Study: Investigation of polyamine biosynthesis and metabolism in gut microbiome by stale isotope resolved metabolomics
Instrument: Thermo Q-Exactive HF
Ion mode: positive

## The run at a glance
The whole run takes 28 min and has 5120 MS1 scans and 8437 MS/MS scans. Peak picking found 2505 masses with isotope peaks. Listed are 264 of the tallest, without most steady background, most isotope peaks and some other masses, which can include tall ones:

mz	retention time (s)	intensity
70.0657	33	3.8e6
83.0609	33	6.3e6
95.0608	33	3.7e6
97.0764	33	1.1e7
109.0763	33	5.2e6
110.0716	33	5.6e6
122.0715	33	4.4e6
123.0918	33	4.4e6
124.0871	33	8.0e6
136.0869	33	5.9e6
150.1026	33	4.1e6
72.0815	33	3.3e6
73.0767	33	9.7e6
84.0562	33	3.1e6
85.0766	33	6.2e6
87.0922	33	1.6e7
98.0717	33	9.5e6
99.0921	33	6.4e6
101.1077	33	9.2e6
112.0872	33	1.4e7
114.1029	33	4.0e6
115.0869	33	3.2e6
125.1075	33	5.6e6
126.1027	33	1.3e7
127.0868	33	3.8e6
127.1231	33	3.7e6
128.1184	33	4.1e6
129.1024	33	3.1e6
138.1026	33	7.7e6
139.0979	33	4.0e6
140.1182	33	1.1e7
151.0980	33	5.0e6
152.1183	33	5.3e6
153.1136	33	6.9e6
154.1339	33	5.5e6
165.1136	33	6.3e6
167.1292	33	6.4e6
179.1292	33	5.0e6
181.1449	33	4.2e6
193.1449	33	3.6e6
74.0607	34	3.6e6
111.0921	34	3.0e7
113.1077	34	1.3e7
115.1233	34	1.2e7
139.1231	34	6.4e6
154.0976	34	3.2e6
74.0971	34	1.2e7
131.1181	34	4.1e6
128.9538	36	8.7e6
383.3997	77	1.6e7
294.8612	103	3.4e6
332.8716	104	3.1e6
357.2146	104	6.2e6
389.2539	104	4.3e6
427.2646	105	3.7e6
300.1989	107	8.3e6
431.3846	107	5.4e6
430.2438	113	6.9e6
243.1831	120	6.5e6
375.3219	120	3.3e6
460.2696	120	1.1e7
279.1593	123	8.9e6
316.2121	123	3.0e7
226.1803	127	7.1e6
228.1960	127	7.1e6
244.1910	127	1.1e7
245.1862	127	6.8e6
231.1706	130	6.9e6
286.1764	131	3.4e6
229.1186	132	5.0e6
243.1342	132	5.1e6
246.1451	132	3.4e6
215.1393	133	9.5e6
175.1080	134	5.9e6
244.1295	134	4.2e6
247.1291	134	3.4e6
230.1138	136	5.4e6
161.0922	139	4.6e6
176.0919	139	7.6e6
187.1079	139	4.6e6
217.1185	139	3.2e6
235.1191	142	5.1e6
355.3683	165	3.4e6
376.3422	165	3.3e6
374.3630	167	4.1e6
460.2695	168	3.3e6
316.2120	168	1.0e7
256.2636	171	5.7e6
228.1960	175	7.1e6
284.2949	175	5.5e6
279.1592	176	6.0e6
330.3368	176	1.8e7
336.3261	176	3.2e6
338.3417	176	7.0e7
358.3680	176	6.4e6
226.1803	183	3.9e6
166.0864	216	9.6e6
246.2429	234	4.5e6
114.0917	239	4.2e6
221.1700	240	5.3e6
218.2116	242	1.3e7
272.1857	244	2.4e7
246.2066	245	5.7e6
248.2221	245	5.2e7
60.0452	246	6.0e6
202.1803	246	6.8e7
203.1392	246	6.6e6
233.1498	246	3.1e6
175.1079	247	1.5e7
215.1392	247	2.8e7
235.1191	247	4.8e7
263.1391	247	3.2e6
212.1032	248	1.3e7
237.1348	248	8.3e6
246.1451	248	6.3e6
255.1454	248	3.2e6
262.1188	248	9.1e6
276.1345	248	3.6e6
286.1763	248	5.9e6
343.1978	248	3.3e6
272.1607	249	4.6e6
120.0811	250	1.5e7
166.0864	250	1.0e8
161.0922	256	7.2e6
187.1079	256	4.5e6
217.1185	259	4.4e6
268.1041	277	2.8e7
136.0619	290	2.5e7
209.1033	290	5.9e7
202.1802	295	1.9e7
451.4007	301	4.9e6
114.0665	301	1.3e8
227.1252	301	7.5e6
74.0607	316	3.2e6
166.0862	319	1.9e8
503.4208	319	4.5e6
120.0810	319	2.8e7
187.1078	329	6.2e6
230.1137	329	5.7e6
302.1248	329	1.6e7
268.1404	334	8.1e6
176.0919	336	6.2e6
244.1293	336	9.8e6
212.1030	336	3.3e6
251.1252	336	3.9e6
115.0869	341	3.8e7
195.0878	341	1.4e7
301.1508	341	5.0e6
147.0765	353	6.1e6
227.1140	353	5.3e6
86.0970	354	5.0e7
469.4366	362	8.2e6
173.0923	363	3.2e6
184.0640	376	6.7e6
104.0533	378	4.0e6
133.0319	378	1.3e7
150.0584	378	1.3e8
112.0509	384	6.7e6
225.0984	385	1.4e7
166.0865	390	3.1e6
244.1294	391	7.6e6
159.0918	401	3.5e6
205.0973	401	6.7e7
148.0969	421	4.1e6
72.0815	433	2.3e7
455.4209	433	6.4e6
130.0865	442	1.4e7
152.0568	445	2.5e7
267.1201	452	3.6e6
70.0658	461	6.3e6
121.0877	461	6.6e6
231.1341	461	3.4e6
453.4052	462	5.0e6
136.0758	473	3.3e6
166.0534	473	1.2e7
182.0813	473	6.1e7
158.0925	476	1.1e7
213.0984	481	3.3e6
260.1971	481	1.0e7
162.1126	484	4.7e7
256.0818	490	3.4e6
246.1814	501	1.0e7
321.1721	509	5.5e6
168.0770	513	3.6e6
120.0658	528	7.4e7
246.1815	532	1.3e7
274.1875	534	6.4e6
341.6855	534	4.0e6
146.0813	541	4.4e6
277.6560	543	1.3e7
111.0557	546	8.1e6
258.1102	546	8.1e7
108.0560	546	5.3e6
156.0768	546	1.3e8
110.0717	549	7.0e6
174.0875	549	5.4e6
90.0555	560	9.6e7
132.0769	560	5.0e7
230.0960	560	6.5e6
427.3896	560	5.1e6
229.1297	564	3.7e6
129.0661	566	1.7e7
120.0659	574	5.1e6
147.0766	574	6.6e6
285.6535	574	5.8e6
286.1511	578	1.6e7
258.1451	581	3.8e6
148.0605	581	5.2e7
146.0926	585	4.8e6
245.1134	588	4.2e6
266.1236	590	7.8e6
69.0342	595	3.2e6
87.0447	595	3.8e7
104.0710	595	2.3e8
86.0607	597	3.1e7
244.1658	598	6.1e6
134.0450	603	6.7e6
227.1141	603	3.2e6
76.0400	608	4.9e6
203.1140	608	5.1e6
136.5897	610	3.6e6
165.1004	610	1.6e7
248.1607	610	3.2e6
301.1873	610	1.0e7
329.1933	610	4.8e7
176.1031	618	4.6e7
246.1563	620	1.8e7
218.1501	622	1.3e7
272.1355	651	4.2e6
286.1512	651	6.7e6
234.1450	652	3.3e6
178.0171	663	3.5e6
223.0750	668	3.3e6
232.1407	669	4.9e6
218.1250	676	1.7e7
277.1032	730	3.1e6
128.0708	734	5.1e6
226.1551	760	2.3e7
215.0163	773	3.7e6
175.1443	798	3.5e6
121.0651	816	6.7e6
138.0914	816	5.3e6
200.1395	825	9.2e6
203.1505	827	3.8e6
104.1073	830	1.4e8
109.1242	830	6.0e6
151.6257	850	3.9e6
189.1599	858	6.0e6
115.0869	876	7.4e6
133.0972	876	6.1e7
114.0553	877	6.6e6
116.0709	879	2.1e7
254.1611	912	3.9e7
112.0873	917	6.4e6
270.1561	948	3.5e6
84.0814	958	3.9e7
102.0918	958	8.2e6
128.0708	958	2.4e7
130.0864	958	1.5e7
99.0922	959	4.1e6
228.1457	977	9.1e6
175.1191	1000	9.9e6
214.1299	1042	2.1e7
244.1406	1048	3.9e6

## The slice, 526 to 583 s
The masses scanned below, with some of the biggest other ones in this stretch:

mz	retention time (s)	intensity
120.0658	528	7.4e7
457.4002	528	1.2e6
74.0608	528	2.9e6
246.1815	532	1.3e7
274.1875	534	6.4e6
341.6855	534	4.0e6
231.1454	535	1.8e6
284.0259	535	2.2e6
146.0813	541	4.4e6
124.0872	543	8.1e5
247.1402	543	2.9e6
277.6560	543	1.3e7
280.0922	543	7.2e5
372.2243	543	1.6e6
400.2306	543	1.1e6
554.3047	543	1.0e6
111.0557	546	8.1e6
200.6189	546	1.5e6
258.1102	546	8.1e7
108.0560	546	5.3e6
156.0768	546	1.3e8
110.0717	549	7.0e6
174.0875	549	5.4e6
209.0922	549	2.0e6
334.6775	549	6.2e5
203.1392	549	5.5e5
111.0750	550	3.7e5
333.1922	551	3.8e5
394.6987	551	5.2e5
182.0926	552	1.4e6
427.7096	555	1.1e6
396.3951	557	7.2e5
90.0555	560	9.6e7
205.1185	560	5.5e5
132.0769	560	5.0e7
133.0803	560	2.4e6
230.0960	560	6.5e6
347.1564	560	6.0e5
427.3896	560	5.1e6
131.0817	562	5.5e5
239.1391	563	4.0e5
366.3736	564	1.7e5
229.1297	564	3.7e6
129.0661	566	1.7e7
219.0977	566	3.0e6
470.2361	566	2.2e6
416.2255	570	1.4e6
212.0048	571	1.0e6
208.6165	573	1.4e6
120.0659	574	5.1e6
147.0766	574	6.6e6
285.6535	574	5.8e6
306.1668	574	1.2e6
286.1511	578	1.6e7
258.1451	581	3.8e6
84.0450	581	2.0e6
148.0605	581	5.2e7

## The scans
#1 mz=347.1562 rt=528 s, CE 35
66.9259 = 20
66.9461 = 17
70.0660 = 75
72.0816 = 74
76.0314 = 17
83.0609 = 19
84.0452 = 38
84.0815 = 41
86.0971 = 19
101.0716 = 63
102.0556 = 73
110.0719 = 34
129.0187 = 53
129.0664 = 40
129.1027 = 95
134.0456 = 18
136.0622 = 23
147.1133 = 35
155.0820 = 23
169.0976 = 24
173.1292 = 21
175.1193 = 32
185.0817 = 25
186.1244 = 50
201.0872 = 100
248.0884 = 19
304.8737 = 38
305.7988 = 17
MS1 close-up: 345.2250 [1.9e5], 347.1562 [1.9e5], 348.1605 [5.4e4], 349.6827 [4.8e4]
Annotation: C13H23N4O7+; most likely C13H22N4O7 as [M+H]+. No structure assigned. Estimated probability 0.93.
Peak formulas, by exact mass:
70.0660 C4H8N+
72.0816 C4H10N+
76.0314 C6H4+•
83.0609 C4H7N2+
84.0452 C4H6NO+
84.0815 C5H10N+
86.0971 C5H12N+
101.0716 C4H9N2O+
102.0556 C4H8NO2+
110.0719 C5H8N3+
129.0187 C5H5O4+
129.0664 C5H9N2O2+
129.1027 C6H13N2O+
134.0456 C4H8NO4+
147.1133 C6H15N2O2+
155.0820 C7H11N2O2+
169.0976 C8H13N2O2+
173.1292 C8H17N2O2+
175.1193 C6H15N4O2+
185.0817 C9H13O4+
186.1244 C8H16N3O2+
201.0872 C8H13N2O4+
248.0884 C8H14N3O6+

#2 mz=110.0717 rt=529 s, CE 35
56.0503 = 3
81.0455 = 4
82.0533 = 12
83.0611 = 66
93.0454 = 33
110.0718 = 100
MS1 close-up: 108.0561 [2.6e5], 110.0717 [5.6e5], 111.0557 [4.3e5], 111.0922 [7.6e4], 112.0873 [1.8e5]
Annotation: Composition C5H8N3+; not identified further. Possibly formed in the source. Estimated probability 1.00.
Peak formulas, by exact mass:
56.0503 C3H6N+
81.0455 C4H5N2+
83.0611 C4H7N2+
93.0454 C5H5N2+
110.0718 precursor

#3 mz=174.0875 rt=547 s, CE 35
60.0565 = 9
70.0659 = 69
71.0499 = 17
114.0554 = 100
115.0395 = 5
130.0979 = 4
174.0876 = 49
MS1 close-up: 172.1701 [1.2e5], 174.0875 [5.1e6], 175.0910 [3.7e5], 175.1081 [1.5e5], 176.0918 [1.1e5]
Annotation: C6H12N3O3+; most likely C6H11N3O3 as [M+H]+. No structure assigned. Estimated probability 0.81.
Structure candidates for C6H11N3O3 [M+H]+, most likely first:
2-oxoarginine, N=C(N)NCCCC(=O)C(=O)O, p=54%
other, p=46%
Peak formulas, by exact mass:
70.0659 C4H8N+
71.0499 C4H7O+
114.0554 C5H8NO2+
115.0395 C5H7O3+
130.0979 C5H12N3O+
174.0876 precursor

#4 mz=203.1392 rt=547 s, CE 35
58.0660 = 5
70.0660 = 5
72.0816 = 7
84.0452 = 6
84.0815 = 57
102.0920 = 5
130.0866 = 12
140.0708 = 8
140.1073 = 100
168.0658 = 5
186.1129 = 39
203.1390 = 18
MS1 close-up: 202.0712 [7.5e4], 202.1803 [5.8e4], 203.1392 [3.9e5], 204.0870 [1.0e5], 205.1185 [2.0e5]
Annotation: C9H19N2O3+; most likely C9H18N2O3 as [M+H]+. No structure assigned. Estimated probability 0.96.
Structure candidates for C9H18N2O3 [M+H]+, most likely first:
N6-Propionyl-lysine, CCC(=O)NCCCCC(N)C(=O)O, p=13%
6-amino-2-(propanoylamino)hexanoic acid, CCC(=O)NC(CCCCN)C(=O)O (in silico), p=4%
other, p=83%
Peak formulas, by exact mass:
58.0660 C3H8N+
70.0660 C4H8N+
72.0816 C4H10N+
84.0452 C4H6NO+
84.0815 C5H10N+
102.0920 C5H12NO+
130.0866 C6H12NO2+
140.0708 C7H10NO2+
140.1073 C8H14NO+
186.1129 C9H16NO3+
203.1390 precursor

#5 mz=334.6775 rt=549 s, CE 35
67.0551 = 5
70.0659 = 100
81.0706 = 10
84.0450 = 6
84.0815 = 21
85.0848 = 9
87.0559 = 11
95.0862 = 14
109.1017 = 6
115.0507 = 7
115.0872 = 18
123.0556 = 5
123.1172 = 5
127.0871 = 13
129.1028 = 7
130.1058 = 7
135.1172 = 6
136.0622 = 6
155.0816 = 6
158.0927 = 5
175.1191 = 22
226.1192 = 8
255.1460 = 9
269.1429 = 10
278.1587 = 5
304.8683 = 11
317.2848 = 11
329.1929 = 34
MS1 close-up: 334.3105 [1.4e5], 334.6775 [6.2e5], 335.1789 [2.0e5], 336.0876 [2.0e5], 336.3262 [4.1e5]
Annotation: Low-mass fragments fit 129.1028 C6H13N2O+, 127.0871 C6H11N2O+, 123.1172 C9H15+, 123.0556 C6H7N2O+, 115.0872 C5H11N2O+, 115.0507 C4H7N2O2+, 109.1017 C8H13+, 95.0862 C7H11+, 87.0559 C3H7N2O+, 84.0815 C5H10N+, 84.0450 C4H6NO+, 81.0706 C6H9+, 70.0659 C4H8N+. Possible markers: 84.0815 (lysine or pipecolate immonium), 70.0659 (proline immonium). No formula scored well. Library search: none.

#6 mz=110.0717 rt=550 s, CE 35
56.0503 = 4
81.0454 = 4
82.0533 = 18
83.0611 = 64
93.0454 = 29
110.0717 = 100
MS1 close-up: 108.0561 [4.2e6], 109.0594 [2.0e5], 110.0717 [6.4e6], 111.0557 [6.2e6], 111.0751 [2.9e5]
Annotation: Composition C5H8N3+; not identified further. Possibly formed in the source. Estimated probability 1.00.
Peak formulas, by exact mass:
56.0503 C3H6N+
81.0454 C4H5N2+
83.0611 C4H7N2+
93.0454 C5H5N2+
110.0717 precursor

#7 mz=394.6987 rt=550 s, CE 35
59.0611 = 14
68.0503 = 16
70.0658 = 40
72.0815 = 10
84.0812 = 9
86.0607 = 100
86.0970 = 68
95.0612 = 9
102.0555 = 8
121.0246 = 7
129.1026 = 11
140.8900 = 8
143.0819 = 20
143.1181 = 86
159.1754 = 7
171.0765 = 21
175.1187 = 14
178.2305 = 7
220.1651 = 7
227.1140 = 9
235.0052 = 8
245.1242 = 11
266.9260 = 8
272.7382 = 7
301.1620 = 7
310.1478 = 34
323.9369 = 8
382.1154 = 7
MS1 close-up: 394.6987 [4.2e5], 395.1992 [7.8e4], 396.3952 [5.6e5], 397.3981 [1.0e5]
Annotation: Low-mass fragments fit 171.0765 C7H11N2O3+, 159.1754 C10H23O+, 143.1181 C7H15N2O+, 143.0819 C6H11N2O2+, 129.1026 C6H13N2O+, 102.0555 C4H8NO2+, 95.0612 C5H7N2+, 86.0970 C5H12N+, 86.0607 C4H8NO+, 84.0812 C5H10N+, 72.0815 C4H10N+, 70.0658 C4H8N+, 68.0503 C4H6N+, 59.0611 C2H7N2+. Possible markers: 86.0970 (leucine or isoleucine immonium), 70.0658 (proline immonium). No formula scored well. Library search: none.

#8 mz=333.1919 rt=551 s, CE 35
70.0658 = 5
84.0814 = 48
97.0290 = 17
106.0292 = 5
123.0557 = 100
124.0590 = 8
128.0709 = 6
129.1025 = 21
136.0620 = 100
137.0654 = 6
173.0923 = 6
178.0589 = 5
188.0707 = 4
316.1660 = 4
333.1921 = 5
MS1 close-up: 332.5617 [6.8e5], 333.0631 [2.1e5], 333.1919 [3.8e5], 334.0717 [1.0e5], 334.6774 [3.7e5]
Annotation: Low-mass fragments fit 173.0923 C7H13N2O3+, 129.1025 C6H13N2O+, 128.0709 C6H10NO2+, 123.0557 C6H7N2O+, 97.0290 C5H5O2+, 84.0814 C5H10N+. Possible markers: 84.0814 (lysine or pipecolate immonium). No formula scored well. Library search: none. The spectrum may be mixed.

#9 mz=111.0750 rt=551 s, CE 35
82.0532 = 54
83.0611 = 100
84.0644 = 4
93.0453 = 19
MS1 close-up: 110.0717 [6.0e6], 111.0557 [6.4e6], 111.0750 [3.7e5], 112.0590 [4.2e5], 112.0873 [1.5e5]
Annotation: No formula scored well. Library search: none. The spectrum may be mixed.

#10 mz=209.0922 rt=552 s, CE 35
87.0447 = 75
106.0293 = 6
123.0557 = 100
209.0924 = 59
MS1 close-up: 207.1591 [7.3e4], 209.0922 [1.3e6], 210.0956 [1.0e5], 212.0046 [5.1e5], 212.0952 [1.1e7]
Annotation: Composition C10H13N2O3+; not identified further. Estimated probability 1.00.
Peak formulas, by exact mass:
87.0447 C4H7O2+
106.0293 C6H4NO+
123.0557 C6H7N2O+
209.0924 precursor

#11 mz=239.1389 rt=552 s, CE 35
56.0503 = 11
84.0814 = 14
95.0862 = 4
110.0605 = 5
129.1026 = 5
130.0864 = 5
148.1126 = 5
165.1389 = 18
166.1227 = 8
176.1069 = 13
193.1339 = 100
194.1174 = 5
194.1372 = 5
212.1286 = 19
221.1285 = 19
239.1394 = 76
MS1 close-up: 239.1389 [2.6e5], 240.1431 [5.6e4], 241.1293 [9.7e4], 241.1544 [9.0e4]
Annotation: Composition C12H19N2O3+; not identified further. Estimated probability 0.98. Class: Carboxylic acids and derivatives.
Structure candidates for C12H18N2O3 [M+H]+, most likely first:
O=C(O)C1C2CNCC(C2)C2CCCC(=O)N21, p=4%
2-amino-6-(2-formyl-5-methylpyrrol-1-yl)hexanoic acid, Cc1ccc(C=O)n1CCCCC(N)C(=O)O (in silico), p=4%
O=C(O)C1CC2(CN1)CC1(CCCC1)NC2=O, p=3%
other, p=89%
Peak formulas, by exact mass:
56.0503 C3H6N+
84.0814 C5H10N+
95.0862 C7H11+
110.0605 C6H8NO+
129.1026 C6H13N2O+
130.0864 C6H12NO2+
148.1126 C10H14N+
165.1389 C10H17N2+
166.1227 C10H16NO+
176.1069 C11H14NO+
193.1339 C11H17N2O+
194.1174 C11H16NO2+
212.1286 C11H18NO3+
221.1285 C12H17N2O2+
239.1394 precursor

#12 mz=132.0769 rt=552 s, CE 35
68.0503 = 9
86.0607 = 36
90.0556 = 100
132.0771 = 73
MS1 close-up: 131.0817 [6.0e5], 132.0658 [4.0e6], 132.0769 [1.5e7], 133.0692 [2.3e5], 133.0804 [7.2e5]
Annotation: Creatine, C4H9N3O2, [M+H]+, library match (level 2). SMILES CN(CC(=O)O)C(=N)N No standard was run, so an isomer is possible.
Peak formulas, by exact mass:
90.0556 C3H8NO2+
132.0771 precursor

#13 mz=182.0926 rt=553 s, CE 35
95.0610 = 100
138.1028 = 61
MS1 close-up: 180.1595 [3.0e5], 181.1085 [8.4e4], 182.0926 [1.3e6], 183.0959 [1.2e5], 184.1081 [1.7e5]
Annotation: Composition C8H12N3O2+; not identified further. Estimated probability 1.00.
Peak formulas, by exact mass:
95.0610 C5H7N2+
138.1028 C7H12N3+

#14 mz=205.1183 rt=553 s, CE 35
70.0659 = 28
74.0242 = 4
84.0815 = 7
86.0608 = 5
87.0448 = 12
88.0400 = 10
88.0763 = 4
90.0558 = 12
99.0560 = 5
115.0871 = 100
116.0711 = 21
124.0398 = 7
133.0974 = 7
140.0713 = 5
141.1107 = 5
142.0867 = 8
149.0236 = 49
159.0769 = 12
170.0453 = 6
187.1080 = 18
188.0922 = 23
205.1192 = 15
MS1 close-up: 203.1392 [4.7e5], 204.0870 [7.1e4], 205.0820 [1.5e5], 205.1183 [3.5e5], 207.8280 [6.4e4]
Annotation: C8H17N2O4+; most likely C8H16N2O4 as [M+H]+. No structure assigned. Estimated probability 0.96. Class: Carboxylic acids and derivatives.
Peak formulas, by exact mass:
70.0659 C4H8N+
74.0242 C2H4NO2+
84.0815 C5H10N+
86.0608 C4H8NO+
87.0448 C4H7O2+
88.0400 C3H6NO2+
88.0763 C4H10NO+
90.0558 C3H8NO2+
99.0560 C4H7N2O+
115.0871 C5H11N2O+
116.0711 C5H10NO2+
124.0398 C6H6NO2+
133.0974 C5H13N2O2+
140.0713 C7H10NO2+
142.0867 C7H12NO2+
159.0769 C6H11N2O3+
187.1080 C8H15N2O3+
188.0922 C8H14NO4+
205.1192 precursor

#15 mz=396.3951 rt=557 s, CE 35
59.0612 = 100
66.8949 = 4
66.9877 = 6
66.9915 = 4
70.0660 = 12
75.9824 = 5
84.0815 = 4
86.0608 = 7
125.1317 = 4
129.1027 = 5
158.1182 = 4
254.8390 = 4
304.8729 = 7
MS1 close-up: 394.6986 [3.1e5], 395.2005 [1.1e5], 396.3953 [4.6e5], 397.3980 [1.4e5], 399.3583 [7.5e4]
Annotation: Low-mass fragments fit 129.1027 C6H13N2O+, 86.0608 C4H8NO+. No formula scored well. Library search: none.

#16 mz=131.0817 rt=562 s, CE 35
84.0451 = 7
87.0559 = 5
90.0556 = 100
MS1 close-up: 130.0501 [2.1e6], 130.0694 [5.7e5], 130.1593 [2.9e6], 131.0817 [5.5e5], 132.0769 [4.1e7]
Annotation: Low-mass fragments fit 90.0556 C3H8NO2+, 84.0451 C4H6NO+. No formula scored well. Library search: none.

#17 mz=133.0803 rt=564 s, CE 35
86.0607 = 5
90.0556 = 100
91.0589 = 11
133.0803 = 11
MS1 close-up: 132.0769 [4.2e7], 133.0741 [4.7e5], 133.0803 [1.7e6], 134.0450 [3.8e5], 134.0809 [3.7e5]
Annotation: Likely Creatine, CN(CC(=O)O)C(=N)N (C4H9N3O2, [M+H]+). Estimated probability 0.80. Class: Carboxylic acids and derivatives. What was isolated is the M+1 isotope of that ion.

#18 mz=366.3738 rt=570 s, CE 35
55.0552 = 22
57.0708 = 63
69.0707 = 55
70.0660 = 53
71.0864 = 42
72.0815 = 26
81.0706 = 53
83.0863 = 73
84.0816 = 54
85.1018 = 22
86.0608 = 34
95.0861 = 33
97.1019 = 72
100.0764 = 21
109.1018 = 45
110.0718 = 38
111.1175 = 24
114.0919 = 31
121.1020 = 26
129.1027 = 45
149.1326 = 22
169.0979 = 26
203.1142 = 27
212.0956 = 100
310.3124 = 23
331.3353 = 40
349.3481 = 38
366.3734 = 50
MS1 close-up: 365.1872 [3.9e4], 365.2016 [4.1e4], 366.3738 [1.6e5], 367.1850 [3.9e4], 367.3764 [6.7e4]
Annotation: Tentative composition C24H48NO+. Estimated probability 0.60.
Peak formulas, by exact mass:
55.0552 C4H7+
57.0708 C4H9+
69.0707 C5H9+
70.0660 C4H8N+
71.0864 C5H11+
72.0815 C4H10N+
81.0706 C6H9+
83.0863 C6H11+
84.0816 C5H10N+
85.1018 C6H13+
86.0608 C4H8NO+
95.0861 C7H11+
97.1019 C7H13+
100.0764 C5H10NO+
109.1018 C8H13+
111.1175 C8H15+
114.0919 C6H12NO+
121.1020 C9H13+
149.1326 C11H17+
310.3124 C20H40NO+
349.3481 C24H45O+
366.3734 precursor

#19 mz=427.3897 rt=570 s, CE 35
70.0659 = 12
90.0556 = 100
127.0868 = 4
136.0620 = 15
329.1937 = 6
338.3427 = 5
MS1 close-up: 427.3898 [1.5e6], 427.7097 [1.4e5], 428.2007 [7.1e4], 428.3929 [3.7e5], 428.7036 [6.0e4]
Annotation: A weak lead: FA 22:1 amide of alanine, C25H47NO3, [M+NH4]+. Estimated probability 0.53.
Peak formulas, by exact mass:
70.0659 C4H8N+
90.0556 C3H8NO2+
127.0868 C6H11N2O+
338.3427 C22H44NO+

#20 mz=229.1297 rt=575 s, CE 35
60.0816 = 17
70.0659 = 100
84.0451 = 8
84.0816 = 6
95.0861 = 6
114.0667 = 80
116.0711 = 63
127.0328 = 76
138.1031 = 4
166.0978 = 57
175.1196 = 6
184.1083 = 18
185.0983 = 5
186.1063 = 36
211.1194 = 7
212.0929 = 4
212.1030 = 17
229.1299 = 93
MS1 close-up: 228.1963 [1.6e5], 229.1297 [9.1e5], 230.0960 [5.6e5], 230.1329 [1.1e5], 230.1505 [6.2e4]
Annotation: [M+H]+ of C9H16N4O3; best candidate, uncertain: CC1NC(=NCCCC(N)C(=O)O)N=C1O. Estimated probability 0.67.
Structure candidates for C9H16N4O3 [M+H]+, most likely first:
CC1NC(=NCCCC(N)C(=O)O)N=C1O, p=67%
CC1N=C(NC(CCCN)C(=O)O)NC1=O, p=4%
CC1C(=O)NC(=N)N1CCCC(N)C(=O)O, p=4%
other, p=25%
Peak formulas, by exact mass:
60.0816 C3H10N+
70.0659 C4H8N+
84.0451 C4H6NO+
84.0816 C5H10N+
95.0861 C7H11+
114.0667 C4H8N3O+
116.0711 C5H10NO2+
138.1031 C7H12N3+
166.0978 C8H12N3O+
175.1196 C6H15N4O2+
184.1083 C8H14N3O2+
211.1194 C9H15N4O2+
212.1030 C9H14N3O3+
229.1299 precursor

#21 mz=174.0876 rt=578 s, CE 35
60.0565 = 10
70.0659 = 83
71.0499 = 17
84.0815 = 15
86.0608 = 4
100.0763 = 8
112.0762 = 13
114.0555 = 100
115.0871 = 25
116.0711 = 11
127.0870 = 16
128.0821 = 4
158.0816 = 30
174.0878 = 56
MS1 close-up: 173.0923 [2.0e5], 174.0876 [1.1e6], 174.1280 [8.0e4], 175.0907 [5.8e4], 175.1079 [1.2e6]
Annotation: C6H12N3O3+; most likely C6H11N3O3 as [M+H]+. No structure assigned. Estimated probability 0.76. Class: Carboxylic acids and derivatives.
Structure candidates for C6H11N3O3 [M+H]+, most likely first:
2-oxoarginine, N=C(N)NCCCC(=O)C(=O)O, p=50%
other, p=50%
Peak formulas, by exact mass:
70.0659 C4H8N+
71.0499 C4H7O+
84.0815 C5H10N+
86.0608 C4H8NO+
100.0763 C5H10NO+
114.0555 C5H8NO2+
115.0871 C5H11N2O+
116.0711 C5H10NO2+
128.0821 C5H10N3O+
174.0878 precursor

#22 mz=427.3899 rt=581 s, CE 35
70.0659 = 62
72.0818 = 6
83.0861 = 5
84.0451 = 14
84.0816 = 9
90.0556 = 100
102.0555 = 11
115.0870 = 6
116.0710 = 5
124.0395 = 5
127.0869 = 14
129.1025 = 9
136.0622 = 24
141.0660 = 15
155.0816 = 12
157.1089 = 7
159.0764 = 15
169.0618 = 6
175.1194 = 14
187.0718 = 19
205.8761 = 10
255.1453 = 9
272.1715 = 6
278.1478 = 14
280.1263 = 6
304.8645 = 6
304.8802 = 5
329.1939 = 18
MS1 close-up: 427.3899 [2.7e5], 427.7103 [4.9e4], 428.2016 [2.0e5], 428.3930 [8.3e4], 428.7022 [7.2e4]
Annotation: A weak lead: FA 22:1 amide of alanine, C25H47NO3, [M+NH4]+. Estimated probability 0.51.
Peak formulas, by exact mass:
70.0659 C4H8N+
72.0818 C4H10N+
83.0861 C6H11+
84.0451 C4H6NO+
84.0816 C5H10N+
90.0556 C3H8NO2+
102.0555 C4H8NO2+
115.0870 C5H11N2O+
116.0710 C5H10NO2+
124.0395 C6H6NO2+
127.0869 C6H11N2O+
129.1025 C6H13N2O+
141.0660 C6H9N2O2+
155.0816 C7H11N2O2+
159.0764 C6H11N2O3+

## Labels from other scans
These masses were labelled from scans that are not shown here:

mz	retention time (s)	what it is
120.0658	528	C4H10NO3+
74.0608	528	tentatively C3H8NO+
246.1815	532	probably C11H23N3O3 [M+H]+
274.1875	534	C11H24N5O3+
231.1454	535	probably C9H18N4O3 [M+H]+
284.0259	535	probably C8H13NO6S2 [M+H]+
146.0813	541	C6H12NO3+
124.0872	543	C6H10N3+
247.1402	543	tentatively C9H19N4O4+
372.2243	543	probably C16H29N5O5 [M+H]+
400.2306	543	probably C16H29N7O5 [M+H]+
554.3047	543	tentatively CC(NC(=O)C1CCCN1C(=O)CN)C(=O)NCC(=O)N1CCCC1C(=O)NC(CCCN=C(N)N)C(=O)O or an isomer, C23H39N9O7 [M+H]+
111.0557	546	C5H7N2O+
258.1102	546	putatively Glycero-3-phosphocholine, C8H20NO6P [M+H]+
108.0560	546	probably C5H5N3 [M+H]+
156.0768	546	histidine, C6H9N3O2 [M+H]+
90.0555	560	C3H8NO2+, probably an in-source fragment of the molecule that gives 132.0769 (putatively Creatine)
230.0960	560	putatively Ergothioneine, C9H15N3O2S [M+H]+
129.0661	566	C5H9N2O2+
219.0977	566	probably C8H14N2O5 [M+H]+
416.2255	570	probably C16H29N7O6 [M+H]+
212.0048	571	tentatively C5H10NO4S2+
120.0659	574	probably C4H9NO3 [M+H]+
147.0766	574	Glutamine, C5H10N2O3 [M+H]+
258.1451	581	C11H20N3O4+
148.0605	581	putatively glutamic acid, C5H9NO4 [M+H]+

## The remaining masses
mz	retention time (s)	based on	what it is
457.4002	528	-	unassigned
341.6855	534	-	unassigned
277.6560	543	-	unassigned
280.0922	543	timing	probably [M+Na]+ of the molecule that gives 258.1102 (putatively Glycero-3-phosphocholine)
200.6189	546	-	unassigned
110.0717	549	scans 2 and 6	C5H8N3+
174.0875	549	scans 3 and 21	probably C6H11N3O3 [M+H]+
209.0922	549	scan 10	C10H13N2O3+
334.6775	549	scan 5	unassigned
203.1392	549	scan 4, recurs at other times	probably C9H18N2O3 [M+H]+ (perhaps background, or a peak's tail)
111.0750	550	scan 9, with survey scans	probably an isotope peak of 110.0717
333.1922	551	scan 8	unassigned
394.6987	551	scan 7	unassigned
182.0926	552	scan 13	C8H12N3O2+
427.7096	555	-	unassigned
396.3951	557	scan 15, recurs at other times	unassigned (perhaps background, or a peak's tail)
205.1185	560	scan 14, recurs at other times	probably C8H16N2O4 [M+H]+ (perhaps background, or a peak's tail)
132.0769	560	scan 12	putatively Creatine, C4H9N3O2 [M+H]+
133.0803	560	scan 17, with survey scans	probably an isotope peak of 132.0769
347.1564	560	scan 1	probably C13H22N4O7 [M+H]+
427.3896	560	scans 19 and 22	tentatively FA 22:1 amide of alanine, C25H47NO3 [M+NH4]+
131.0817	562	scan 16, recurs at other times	unassigned (perhaps background, or a peak's tail)
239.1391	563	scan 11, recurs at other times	C12H19N2O3+ (perhaps background, or a peak's tail)
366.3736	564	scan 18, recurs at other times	tentatively C24H48NO+ (perhaps background, or a peak's tail)
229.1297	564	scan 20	tentatively CC1NC(=NCCCC(N)C(=O)O)N=C1O, C9H16N4O3 [M+H]+
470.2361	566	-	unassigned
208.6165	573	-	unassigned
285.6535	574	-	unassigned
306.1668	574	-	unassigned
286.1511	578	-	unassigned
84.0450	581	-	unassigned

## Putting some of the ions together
- At 546 s, 2 masses probably come from one molecule, putatively Glycero-3-phosphocholine (C8H20NO6P): 258.1102 [M+H]+ and 280.0922 [M+Na]+.
- At 560 s, 2 masses probably come from one molecule, putatively Creatine (C4H9N3O2): 132.0769 [M+H]+ and 90.0555 fragment.